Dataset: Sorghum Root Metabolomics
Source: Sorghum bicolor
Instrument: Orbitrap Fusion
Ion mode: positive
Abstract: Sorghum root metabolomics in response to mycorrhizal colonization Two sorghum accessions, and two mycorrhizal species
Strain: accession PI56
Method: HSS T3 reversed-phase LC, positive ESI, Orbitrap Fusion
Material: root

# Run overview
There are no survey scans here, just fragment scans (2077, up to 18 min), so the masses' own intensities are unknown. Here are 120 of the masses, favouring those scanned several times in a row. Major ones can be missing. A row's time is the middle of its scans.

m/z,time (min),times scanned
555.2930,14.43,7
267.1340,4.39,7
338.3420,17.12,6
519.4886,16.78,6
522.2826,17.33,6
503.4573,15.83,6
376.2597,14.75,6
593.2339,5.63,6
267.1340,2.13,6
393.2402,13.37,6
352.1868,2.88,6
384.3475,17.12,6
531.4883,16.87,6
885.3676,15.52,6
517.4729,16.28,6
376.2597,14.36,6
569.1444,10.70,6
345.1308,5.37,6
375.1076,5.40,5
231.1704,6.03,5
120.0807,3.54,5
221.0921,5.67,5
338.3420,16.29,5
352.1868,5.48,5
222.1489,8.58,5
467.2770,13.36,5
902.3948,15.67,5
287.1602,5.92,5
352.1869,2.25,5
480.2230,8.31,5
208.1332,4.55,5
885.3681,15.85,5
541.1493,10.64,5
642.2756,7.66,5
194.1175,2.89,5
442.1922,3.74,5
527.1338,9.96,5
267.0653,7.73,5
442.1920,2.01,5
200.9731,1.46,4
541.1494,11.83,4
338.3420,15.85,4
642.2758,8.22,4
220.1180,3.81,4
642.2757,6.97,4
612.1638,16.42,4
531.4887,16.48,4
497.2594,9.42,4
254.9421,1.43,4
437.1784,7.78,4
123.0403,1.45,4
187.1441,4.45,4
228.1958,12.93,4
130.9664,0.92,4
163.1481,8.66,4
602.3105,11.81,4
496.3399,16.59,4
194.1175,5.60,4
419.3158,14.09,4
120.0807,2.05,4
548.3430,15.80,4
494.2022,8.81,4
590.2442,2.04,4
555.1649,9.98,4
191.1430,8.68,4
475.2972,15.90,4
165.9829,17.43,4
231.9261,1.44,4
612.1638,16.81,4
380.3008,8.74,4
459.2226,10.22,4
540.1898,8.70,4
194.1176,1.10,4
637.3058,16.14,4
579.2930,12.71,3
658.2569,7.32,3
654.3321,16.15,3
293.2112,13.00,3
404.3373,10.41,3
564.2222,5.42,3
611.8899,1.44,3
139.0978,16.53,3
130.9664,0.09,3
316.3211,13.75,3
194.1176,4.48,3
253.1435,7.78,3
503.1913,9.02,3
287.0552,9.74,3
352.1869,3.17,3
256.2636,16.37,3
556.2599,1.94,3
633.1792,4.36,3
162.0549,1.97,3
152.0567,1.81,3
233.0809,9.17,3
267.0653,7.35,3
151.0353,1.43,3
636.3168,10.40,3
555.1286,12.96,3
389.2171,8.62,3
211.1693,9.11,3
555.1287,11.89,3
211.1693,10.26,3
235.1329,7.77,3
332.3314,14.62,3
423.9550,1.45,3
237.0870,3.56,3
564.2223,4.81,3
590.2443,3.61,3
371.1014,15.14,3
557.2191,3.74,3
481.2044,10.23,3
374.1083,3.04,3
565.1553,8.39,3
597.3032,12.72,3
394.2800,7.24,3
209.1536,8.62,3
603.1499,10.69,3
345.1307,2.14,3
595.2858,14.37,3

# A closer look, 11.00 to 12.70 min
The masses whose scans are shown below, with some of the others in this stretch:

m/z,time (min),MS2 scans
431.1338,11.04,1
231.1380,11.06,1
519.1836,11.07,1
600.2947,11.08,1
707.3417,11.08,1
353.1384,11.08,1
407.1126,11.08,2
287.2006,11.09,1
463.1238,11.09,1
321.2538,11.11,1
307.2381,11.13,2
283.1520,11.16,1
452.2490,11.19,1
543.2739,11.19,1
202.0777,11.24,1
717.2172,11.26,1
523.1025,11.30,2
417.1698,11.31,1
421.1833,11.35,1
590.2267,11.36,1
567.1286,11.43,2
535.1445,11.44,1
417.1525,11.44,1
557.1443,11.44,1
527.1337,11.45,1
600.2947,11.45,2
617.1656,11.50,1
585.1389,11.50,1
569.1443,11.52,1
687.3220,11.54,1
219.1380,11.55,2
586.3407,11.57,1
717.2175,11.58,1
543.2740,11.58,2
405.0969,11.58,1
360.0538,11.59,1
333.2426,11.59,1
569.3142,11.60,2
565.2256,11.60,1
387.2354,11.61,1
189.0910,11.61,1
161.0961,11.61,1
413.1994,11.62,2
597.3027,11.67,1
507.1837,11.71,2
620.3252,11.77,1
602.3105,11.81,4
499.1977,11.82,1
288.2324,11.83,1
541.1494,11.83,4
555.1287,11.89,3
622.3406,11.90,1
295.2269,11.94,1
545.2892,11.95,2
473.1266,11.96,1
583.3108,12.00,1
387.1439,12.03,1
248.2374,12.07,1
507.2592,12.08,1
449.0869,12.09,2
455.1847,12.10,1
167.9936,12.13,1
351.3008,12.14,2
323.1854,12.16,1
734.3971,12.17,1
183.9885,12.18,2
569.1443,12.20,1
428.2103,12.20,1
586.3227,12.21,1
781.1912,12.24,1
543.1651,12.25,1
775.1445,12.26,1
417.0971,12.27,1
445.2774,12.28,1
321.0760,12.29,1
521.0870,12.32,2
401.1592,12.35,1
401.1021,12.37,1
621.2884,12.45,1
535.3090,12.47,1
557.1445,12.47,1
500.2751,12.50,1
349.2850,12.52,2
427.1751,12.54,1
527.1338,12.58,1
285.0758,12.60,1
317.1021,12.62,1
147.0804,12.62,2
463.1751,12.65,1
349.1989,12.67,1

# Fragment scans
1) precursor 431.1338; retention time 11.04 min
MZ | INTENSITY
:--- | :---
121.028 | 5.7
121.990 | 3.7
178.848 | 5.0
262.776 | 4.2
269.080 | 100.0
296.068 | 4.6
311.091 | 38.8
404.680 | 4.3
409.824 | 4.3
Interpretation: Composition C22H23O9+; not identified further.
Fragment ions: m/z 311.091 C18H15O5+ | m/z 269.080 C16H13O4+ | m/z 121.028 C7H5O2+

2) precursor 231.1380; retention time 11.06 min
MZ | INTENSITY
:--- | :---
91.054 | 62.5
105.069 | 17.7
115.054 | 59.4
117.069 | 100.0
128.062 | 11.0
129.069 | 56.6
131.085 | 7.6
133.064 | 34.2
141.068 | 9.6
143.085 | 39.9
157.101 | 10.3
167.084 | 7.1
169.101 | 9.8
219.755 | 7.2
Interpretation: Composition C15H19O2+; not identified further.
Fragment ions: m/z 169.101 C13H13+ (C2H6O2 lost) | m/z 167.084 C13H11+ | m/z 157.101 C12H13+ (C3H6O2 lost) | m/z 143.085 C11H11+ (C4H8O2 lost) | m/z 141.068 C11H9+ (C4H10O2 lost) | m/z 133.064 C9H9O+ (C6H10O lost) | m/z 131.085 C10H11+ | m/z 129.069 C10H9+ | m/z 128.062 C10H8+• | m/z 117.069 C9H9+ | m/z 115.054 C9H7+ | m/z 105.069 C8H9+ | m/z 91.054 C7H7+

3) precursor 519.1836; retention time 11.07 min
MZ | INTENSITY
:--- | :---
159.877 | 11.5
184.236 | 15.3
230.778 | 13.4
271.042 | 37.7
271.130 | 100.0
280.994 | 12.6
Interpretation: Composition C24H32NaO11+; not identified further.
Fragment ions: m/z 271.130 C15H20NaO3+ | m/z 271.042 C9H12NaO8+

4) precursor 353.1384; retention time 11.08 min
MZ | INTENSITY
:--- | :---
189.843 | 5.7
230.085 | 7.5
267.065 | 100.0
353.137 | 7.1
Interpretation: Ion formula probably C21H21O5+.
Fragment ions: m/z 353.137 C21H21O5+ precursor | m/z 267.065 C16H11O4+ (C5H10O lost)

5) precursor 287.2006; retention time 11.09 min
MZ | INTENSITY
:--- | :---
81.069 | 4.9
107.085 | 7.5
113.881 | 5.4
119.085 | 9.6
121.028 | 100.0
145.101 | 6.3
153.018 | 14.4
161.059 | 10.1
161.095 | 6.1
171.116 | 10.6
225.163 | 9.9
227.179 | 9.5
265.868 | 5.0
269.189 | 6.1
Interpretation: Composition C19H27O2+; not identified further.
Fragment ions: m/z 269.189 C19H25O+ (H2O lost) | m/z 227.179 C17H23+ (C2H4O2 lost) | m/z 225.163 C17H21+ (C2H6O2 lost) | m/z 171.116 C13H15+ | m/z 161.095 C11H13O+ | m/z 161.059 C10H9O2+ | m/z 145.101 C11H13+ | m/z 121.028 C7H5O2+ | m/z 119.085 C9H11+ | m/z 107.085 C8H11+ | m/z 81.069 C6H9+

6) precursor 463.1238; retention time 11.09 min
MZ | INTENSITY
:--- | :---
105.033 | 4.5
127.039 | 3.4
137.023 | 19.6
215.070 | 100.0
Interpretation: Composition C22H23O11+; not identified further.
Fragment ions: m/z 215.070 C13H11O3+ | m/z 137.023 C7H5O3+ | m/z 105.033 C7H5O+

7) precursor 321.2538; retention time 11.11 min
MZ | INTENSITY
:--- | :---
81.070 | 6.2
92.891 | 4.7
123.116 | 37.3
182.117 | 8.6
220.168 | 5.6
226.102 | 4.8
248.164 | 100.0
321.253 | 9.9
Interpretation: C19H33N2O2+; most likely C19H32N2O2 as [M+H]+. No structure assigned.
Fragment ions: m/z 321.253 C19H33N2O2+ precursor | m/z 248.164 C15H22NO2+ (C4H11N lost) | m/z 220.168 C14H22NO+ | m/z 182.117 C10H16NO2+ | m/z 123.116 C9H15+ | m/z 81.070 C6H9+

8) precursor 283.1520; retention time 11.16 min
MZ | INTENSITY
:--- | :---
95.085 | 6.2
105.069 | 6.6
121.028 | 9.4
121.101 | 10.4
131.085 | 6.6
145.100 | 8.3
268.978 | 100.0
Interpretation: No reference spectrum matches. No confident formula. Small ions: 145.100 C11H13+, 131.085 C10H11+, 121.101 C9H13+, 105.069 C8H9+, 95.085 C7H11+.

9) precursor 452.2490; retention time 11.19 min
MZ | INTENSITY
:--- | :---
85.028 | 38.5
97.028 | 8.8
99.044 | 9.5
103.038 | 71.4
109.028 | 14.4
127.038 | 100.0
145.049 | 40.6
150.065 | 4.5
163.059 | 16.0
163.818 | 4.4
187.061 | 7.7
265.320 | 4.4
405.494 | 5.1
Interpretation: C20H38NO10+; most likely C20H34O10 as [M+NH4]+. No structure assigned. Likely class: Saccharolipids.
Fragment ions: m/z 163.059 C6H11O5+ | m/z 145.049 C6H9O4+ | m/z 127.038 C6H7O3+ | m/z 109.028 C6H5O2+ | m/z 103.038 C4H7O3+ | m/z 99.044 C5H7O2+ | m/z 97.028 C5H5O2+ | m/z 85.028 C4H5O2+
Possible structures for C20H34O10 [M+NH4]+ (probability): C=CC(CCCCC)OC1OC(COC(=O)CC(C)(O)CC(=O)O)C(O)C(O)C1O (in silico) (16%) | something else (84%)

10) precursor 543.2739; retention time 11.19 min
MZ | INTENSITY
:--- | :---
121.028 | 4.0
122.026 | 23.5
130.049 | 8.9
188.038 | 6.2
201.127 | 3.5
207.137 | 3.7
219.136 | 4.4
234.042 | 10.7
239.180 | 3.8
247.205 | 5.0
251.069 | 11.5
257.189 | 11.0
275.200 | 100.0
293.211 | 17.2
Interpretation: Ion formula probably C26H43N2O8S+.

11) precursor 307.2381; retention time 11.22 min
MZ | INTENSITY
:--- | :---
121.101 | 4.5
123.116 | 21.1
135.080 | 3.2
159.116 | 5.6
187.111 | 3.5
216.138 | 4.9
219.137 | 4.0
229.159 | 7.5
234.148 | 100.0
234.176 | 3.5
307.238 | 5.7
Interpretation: Composition C18H31N2O2+; not identified further.
Fragment ions: m/z 307.238 C18H31N2O2+ precursor | m/z 234.148 C14H20NO2+ (C4H11N lost) | m/z 229.159 C16H21O+ | m/z 159.116 C12H15+ | m/z 123.116 C9H15+ | m/z 121.101 C9H13+
Possible structures for C18H30N2O2 [M+H]+ (probability): CC1CCC2C(=O)N(C3CC(C)(C)NC(C)(C)C3)C(=O)C2C1 (22%) | CC1CCCc2c1c(O)n(C1CC(C)(C)NC(C)(C)C1)c2O (6%) | something else (72%)

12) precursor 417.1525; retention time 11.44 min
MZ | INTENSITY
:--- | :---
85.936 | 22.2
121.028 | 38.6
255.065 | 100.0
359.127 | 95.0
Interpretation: Composition C17H30KO9+; not identified further. Another ion of the same compound would help confirm this.

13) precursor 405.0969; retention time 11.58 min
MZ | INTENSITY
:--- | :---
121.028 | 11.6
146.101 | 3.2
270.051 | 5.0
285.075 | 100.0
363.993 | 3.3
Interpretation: Ion formula probably C23H17O7+.
Fragment ions: m/z 285.075 C16H13O5+ | m/z 121.028 C7H5O2+

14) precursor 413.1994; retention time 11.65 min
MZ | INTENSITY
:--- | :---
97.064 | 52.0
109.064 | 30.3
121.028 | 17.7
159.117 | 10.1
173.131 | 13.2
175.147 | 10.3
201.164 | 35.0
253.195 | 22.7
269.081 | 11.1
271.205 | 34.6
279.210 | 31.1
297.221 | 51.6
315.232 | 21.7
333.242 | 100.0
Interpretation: C21H33O6S+; most likely C21H32O6S as [M+H]+. No structure assigned.
Fragment ions: m/z 271.205 C19H27O+ | m/z 253.195 C19H25+ | m/z 201.164 C15H21+ | m/z 175.147 C13H19+ | m/z 173.131 C13H17+ | m/z 159.117 C12H15+ | m/z 121.028 C7H5O2+ | m/z 109.064 C7H9O+ | m/z 97.064 C6H9O+

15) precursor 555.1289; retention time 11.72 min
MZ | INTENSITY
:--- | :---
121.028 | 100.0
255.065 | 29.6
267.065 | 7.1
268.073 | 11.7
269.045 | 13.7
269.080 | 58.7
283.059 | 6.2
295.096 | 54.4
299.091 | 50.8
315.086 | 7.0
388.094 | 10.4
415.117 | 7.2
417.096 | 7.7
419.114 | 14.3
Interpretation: C31H23O10+; most likely C31H22O10 as [M+H]+. No structure assigned.
Fragment ions: m/z 417.096 C24H17O7+ | m/z 299.091 C17H15O5+ | m/z 283.059 C16H11O5+ | m/z 269.080 C16H13O4+ | m/z 267.065 C16H11O4+ | m/z 255.065 C15H11O4+ | m/z 121.028 C7H5O2+

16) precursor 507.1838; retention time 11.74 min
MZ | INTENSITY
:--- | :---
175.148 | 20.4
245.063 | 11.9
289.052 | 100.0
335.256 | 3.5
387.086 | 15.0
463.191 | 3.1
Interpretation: Ion formula probably C23H32NaO11+.
Fragment ions: m/z 289.052 C9H14NaO9+ | m/z 245.063 C8H14NaO7+ | m/z 175.148 C13H19+

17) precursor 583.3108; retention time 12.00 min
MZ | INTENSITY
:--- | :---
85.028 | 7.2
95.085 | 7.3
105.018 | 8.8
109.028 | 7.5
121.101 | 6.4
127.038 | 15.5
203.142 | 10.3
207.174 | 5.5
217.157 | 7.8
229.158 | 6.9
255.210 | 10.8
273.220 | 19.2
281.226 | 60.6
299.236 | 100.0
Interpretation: C30H47O11+; most likely C30H46O11 as [M+H]+. No structure assigned. Likely class: Steroids and steroid derivatives.
Fragment ions: m/z 299.236 C21H31O+ | m/z 281.226 C21H29+ | m/z 273.220 C19H29O+ | m/z 255.210 C19H27+ | m/z 229.158 C16H21O+ | m/z 217.157 C15H21O+ | m/z 207.174 C14H23O+ | m/z 203.142 C14H19O+ | m/z 127.038 C6H7O3+ | m/z 121.101 C9H13+ | m/z 109.028 C6H5O2+ | m/z 105.018 C3H5O4+ | m/z 95.085 C7H11+ | m/z 85.028 C4H5O2+

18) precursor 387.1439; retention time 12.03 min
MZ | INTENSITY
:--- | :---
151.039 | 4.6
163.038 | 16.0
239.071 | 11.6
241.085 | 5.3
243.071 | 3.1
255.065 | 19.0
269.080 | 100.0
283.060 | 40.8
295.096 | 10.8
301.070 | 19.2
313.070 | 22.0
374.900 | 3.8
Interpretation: Composition C21H23O7+; not identified further.
Fragment ions: m/z 313.070 C17H13O6+ (C4H10O lost) | m/z 301.070 C16H13O6+ (C5H10O lost) | m/z 283.060 C16H11O5+ | m/z 269.080 C16H13O4+ | m/z 255.065 C15H11O4+ | m/z 241.085 C15H13O3+ | m/z 163.038 C9H7O3+ | m/z 151.039 C8H7O3+

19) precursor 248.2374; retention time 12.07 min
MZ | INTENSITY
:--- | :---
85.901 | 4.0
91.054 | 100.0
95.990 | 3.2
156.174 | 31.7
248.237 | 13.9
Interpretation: Composition C17H30N+; not identified further.
Fragment ions: m/z 248.237 C17H30N+ precursor | m/z 156.174 C10H22N+ (C7H8 lost) | m/z 91.054 C7H7+

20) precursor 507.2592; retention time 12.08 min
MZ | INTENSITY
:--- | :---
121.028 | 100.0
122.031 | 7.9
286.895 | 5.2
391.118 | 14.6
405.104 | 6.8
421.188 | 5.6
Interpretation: Ion formula probably C27H39O9+. Another ion of the same compound would help confirm this.
Fragment ions: m/z 121.028 C7H5O2+

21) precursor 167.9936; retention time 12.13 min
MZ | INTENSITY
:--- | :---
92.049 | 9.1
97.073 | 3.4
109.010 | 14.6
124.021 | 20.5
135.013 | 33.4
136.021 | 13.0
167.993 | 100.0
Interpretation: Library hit: 2-Mercaptobenzothiazole; C7H5NS2; [M+H]+; Sc1nc2ccccc2s1. A positional isomer or stereoisomer could give the same spectrum.
Fragment ions: m/z 167.993 C7H6NS2+ precursor | m/z 136.021 C7H6NS+ (S lost) | m/z 135.013 C7H5NS+• | m/z 124.021 C6H6NS+ (CS lost) | m/z 109.010 C6H5S+ (CHNS lost) | m/z 92.049 C6H6N+ (CS2 lost)

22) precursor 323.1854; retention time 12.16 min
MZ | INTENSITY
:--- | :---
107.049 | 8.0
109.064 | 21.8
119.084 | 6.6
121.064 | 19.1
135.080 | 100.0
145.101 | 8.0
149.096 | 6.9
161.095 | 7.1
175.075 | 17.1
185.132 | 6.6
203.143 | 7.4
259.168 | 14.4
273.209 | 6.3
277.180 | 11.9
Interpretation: C18H27O5+; most likely C18H26O5 as [M+H]+. No structure assigned.
Fragment ions: m/z 259.168 C17H23O2+ (CH2O2 + H2O lost) | m/z 185.132 C14H17+ | m/z 175.075 C11H11O2+ | m/z 161.095 C11H13O+ | m/z 149.096 C10H13O+ | m/z 145.101 C11H13+ | m/z 135.080 C9H11O+ | m/z 121.064 C8H9O+ | m/z 109.064 C7H9O+ | m/z 107.049 C7H7O+

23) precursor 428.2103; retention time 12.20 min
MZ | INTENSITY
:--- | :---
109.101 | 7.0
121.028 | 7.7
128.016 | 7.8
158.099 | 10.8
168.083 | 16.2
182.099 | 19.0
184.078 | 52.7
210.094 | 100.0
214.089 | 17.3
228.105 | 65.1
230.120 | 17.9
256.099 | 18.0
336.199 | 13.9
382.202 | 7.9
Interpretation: Ion formula probably C21H34NO6S+.
Fragment ions: m/z 382.202 C20H32NO4S+ (CH2O2 lost) | m/z 336.199 C19H30NO2S+ (C2H4O4 lost) | m/z 256.099 C12H18NO3S+ | m/z 230.120 C11H20NO2S+ | m/z 228.105 C11H18NO2S+ | m/z 214.089 C10H16NO2S+ | m/z 210.094 C11H16NOS+ | m/z 184.078 C9H14NOS+ | m/z 182.099 C10H16NS+ | m/z 168.083 C9H14NS+ | m/z 158.099 C8H16NS+ | m/z 128.016 C5H6NOS+ | m/z 121.028 C7H5O2+ | m/z 109.101 C8H13+

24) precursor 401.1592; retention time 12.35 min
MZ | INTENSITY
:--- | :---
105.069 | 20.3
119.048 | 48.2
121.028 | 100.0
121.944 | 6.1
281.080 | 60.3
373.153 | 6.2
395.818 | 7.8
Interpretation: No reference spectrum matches. Candidate ion formulas, none certain: C22H25O7+, score 0.88. The first would be C22H24O7 as [M+H]+. Assuming C22H25O7+: fragment formulas: 281.080 C17H13O4+, 121.028 C7H5O2+, 119.048 C8H7O+, 105.069 C8H9+.

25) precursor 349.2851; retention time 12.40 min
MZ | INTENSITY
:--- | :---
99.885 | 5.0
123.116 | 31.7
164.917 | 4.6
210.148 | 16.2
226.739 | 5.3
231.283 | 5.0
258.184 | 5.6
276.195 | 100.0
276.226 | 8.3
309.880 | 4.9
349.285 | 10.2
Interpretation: C21H37N2O2+; most likely C21H36N2O2 as [M+H]+. No structure assigned.
Fragment ions: m/z 349.285 C21H37N2O2+ precursor | m/z 276.195 C17H26NO2+ (C4H11N lost) | m/z 210.148 C12H20NO2+ | m/z 123.116 C9H15+

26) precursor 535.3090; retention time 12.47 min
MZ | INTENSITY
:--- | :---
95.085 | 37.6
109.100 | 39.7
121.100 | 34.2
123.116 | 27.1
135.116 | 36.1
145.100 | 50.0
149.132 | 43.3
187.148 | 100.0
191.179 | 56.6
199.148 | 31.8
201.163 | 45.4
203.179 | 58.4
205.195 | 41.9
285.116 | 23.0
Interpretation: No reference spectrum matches. Candidate ion formulas, none certain: C30H47O6S+, score 0.64. The first would be C30H46O6S as [M+H]+. Assuming C30H47O6S+: peaks explained: 205.195 C15H25+, 203.179 C15H23+, 201.163 C15H21+, 199.148 C15H19+, 191.179 C14H23+, 187.148 C14H19+, 149.132 C11H17+, 145.100 C11H13+, 135.116 C10H15+, 123.116 C9H15+, 121.100 C9H13+, 109.100 C8H13+, 95.085 C7H11+.

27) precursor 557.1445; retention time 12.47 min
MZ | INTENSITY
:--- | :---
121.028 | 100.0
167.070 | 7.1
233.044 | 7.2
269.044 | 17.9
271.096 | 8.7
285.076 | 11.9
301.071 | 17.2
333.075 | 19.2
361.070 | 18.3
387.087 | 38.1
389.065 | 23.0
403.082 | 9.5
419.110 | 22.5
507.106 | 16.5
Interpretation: C31H25O10+; most likely C31H24O10 as [M+H]+. No structure assigned.
Fragment ions: m/z 507.106 C30H19O8+ | m/z 419.110 C24H19O7+ | m/z 333.075 C20H13O5+ | m/z 271.096 C16H15O4+ | m/z 269.044 C15H9O5+ | m/z 233.044 C12H9O5+ | m/z 167.070 C9H11O3+ | m/z 121.028 C7H5O2+

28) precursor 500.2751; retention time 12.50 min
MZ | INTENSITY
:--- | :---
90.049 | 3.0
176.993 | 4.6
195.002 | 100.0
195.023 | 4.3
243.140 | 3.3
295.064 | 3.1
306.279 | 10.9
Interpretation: C23H44NNaO7P+; most likely C23H44NO7P as [M+Na]+. No structure assigned.
Fragment ions: m/z 195.002 C3H9NaO6P+
Possible structures for C23H44NO7P [M+Na]+ (probability): GP-NAE 18:2, CCCCCC=CCC=CCCCCCCCC(=O)NCCOP(=O)(O)OCC(O)CO (24%) | something else (76%)

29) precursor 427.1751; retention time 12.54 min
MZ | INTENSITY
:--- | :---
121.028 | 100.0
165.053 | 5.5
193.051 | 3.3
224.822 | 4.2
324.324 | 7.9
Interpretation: Ion formula probably C24H27O7+.
Fragment ions: m/z 165.053 C9H9O3+ | m/z 121.028 C7H5O2+

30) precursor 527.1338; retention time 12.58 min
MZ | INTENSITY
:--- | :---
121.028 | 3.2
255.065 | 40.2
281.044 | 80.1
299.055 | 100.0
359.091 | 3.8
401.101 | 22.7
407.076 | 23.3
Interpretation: C30H23O9+; most likely C30H22O9 as [M+H]+. No structure assigned.
Fragment ions: m/z 299.055 C16H11O6+ | m/z 281.044 C16H9O5+ | m/z 255.065 C15H11O4+
Possible structures for C30H22O9 [M+H]+ (probability): Daphnodorin A, O=C(c1c(O)cc(O)cc1O)c1c(-c2ccc(O)cc2)oc2cc(O)c3c(c12)OC(c1ccc(O)cc1)CC3 (48%) | something else (52%)

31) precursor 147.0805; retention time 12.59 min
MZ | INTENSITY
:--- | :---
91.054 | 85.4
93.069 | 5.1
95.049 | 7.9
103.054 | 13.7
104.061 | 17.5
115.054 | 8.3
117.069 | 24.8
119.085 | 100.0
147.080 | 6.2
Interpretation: Tentatively 2,4,6-trimethylbenzoic acid, Cc1cc(C)c(C(=O)O)c(C)c1 (C10H12O2, [M+H-H2O]+).
Fragment ions: m/z 147.080 C10H11O+ precursor | m/z 119.085 C9H11+ (CO lost) | m/z 117.069 C9H9+ (CH2O lost) | m/z 115.054 C9H7+ (CH4O lost) | m/z 104.061 C8H8+• | m/z 103.054 C8H7+ (C2H4O lost) | m/z 95.049 C6H7O+ (C4H4 lost) | m/z 93.069 C7H9+ (C3H2O lost) | m/z 91.054 C7H7+ (C3H4O lost)
Possible structures for C10H12O2 [M+H-H2O]+ (probability): 2,4,6-trimethylbenzoic acid, Cc1cc(C)c(C(=O)O)c(C)c1 (53%) | something else (47%)

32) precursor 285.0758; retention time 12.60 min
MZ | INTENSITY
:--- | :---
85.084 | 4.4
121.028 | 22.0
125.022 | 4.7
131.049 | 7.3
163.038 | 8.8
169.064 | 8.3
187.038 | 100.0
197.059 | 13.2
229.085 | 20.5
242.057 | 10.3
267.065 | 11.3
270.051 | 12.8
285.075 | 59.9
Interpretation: [M+H]+ of C16H12O5; a weak lead is Genkwanin, COc1cc(O)c2c(=O)cc(-c3ccc(O)cc3)oc2c1 or something close to it.
Fragment ions: m/z 285.075 C16H13O5+ precursor | m/z 270.051 C15H10O5+• | m/z 242.057 C14H10O4+• | m/z 229.085 C14H13O3+ (C2O2 lost) | m/z 197.059 C13H9O2+ (C3H4O3 lost) | m/z 187.038 C11H7O3+ (C5H6O2 lost) | m/z 169.064 C12H9O+ | m/z 163.038 C9H7O3+ | m/z 131.049 C9H7O+ | m/z 125.022 C6H5O3+ | m/z 121.028 C7H5O2+
Possible structures for C16H12O5 [M+H]+ (probability): Genkwanin, COc1cc(O)c2c(=O)cc(-c3ccc(O)cc3)oc2c1 (37%) | Prunetin, COc1cc(O)c2c(=O)c(-c3ccc(O)cc3)coc2c1 (6%) | something else (57%)

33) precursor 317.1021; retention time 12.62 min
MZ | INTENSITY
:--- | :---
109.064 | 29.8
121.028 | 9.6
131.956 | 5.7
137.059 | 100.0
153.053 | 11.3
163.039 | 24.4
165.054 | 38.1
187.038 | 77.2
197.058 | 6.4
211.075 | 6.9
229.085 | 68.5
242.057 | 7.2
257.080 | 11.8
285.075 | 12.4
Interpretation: C17H17O6+; most likely C17H16O6 as [M+H]+. No structure assigned.
Fragment ions: m/z 285.075 C16H13O5+ (CH4O lost) | m/z 257.080 C15H13O4+ (C2H4O2 lost) | m/z 229.085 C14H13O3+ (C3H4O3 lost) | m/z 211.075 C14H11O2+ | m/z 197.058 C13H9O2+ | m/z 187.038 C11H7O3+ | m/z 165.054 C9H9O3+ | m/z 163.039 C9H7O3+ | m/z 153.053 C8H9O3+ | m/z 137.059 C8H9O2+ | m/z 121.028 C7H5O2+ | m/z 109.064 C7H9O+

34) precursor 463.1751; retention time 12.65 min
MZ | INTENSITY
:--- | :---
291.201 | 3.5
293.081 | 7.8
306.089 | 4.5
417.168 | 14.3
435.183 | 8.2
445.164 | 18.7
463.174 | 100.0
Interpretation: Ion formula probably C27H27O7+.

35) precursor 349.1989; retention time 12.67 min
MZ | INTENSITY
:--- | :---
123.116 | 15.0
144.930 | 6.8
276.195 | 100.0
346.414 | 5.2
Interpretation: Composition C18H30NaO5+; not identified further. Another ion of the same compound would help confirm this.

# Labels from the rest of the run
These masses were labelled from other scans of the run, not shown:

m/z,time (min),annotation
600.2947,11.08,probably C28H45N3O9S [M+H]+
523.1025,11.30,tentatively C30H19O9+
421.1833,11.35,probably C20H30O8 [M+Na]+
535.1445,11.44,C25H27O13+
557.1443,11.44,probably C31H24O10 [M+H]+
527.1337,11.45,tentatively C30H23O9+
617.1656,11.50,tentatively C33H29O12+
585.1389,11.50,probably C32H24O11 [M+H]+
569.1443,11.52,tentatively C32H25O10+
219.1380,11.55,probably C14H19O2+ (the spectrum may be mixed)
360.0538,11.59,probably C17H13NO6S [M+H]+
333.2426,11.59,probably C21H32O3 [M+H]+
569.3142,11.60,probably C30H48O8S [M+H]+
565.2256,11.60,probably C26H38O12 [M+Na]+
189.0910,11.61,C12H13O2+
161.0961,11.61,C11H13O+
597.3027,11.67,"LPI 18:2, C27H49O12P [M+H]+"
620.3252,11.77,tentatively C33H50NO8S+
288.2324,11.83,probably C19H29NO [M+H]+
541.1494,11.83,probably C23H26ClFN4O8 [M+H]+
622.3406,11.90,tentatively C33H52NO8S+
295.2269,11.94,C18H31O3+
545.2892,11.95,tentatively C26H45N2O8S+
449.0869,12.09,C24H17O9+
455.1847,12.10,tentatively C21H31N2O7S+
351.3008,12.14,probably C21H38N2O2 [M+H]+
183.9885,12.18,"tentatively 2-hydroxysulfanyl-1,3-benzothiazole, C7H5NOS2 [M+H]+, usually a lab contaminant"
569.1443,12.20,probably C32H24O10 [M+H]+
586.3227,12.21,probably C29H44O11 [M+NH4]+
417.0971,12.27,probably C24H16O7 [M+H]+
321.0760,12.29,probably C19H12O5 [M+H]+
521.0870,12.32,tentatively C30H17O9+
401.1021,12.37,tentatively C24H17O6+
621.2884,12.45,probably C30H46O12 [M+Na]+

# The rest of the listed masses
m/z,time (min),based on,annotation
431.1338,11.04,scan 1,C22H23O9+
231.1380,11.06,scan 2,C15H19O2+
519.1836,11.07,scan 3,C24H32NaO11+
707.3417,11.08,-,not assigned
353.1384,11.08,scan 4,tentatively C21H21O5+
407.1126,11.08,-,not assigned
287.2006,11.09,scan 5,C19H27O2+
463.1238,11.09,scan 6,C22H23O11+
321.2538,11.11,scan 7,probably C19H32N2O2 [M+H]+
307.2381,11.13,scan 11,C18H31N2O2+
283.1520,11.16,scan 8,not assigned
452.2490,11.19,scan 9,probably C20H34O10 [M+NH4]+
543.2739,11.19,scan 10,tentatively C26H43N2O8S+
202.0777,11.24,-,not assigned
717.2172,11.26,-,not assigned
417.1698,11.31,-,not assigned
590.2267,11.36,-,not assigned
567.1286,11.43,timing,probably [M+H-H2O]+ of the molecule that gives 585.1389 (C32H24O11)
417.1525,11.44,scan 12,probably C17H30KO9+
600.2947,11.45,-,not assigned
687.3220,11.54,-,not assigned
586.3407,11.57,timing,probably [M+NH4]+ of the molecule that gives 569.3142 (C30H48O8S)
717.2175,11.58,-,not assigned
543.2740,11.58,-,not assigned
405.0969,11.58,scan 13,tentatively C23H17O7+
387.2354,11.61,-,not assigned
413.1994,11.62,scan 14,probably C21H32O6S [M+H]+
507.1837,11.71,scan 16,tentatively C23H32NaO11+
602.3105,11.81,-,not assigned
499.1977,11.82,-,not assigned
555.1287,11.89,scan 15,probably C31H22O10 [M+H]+
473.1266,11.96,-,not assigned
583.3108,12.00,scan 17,probably C30H46O11 [M+H]+
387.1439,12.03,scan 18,C21H23O7+
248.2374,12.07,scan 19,C17H30N+
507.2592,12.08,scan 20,tentatively C27H39O9+
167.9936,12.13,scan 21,"putatively 2-Mercaptobenzothiazole, C7H5NS2 [M+H]+, usually a lab contaminant"
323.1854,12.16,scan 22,probably C18H26O5 [M+H]+
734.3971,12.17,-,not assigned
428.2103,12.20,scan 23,tentatively C21H34NO6S+
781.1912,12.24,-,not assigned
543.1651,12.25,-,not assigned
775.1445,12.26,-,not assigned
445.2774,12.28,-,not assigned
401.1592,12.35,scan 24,not assigned
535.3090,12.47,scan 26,not assigned
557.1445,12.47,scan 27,probably C31H24O10 [M+H]+
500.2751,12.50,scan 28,probably C23H44NO7P [M+Na]+
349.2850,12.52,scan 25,probably C21H36N2O2 [M+H]+
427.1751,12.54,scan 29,tentatively C24H27O7+
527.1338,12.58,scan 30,probably C30H22O9 [M+H]+
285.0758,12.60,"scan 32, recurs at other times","tentatively Genkwanin or an isomer, C16H12O5 [M+H]+ (perhaps background, or a peak's tail)"
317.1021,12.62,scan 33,probably C17H16O6 [M+H]+
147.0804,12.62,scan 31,"tentatively 2,4,6-trimethylbenzoic acid, C10H12O2 [M+H-H2O]+"
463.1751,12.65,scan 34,tentatively C27H27O7+
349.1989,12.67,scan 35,probably C18H30NaO5+

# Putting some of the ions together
- At 11.50 min, 2 masses probably come from one molecule, C32H24O11: 585.1389 [M+H]+ and 567.1286 [M+H-H2O]+.
- At 11.60 min, 2 masses probably come from one molecule, C30H48O8S: 569.3142 [M+H]+ and 586.3407 [M+NH4]+.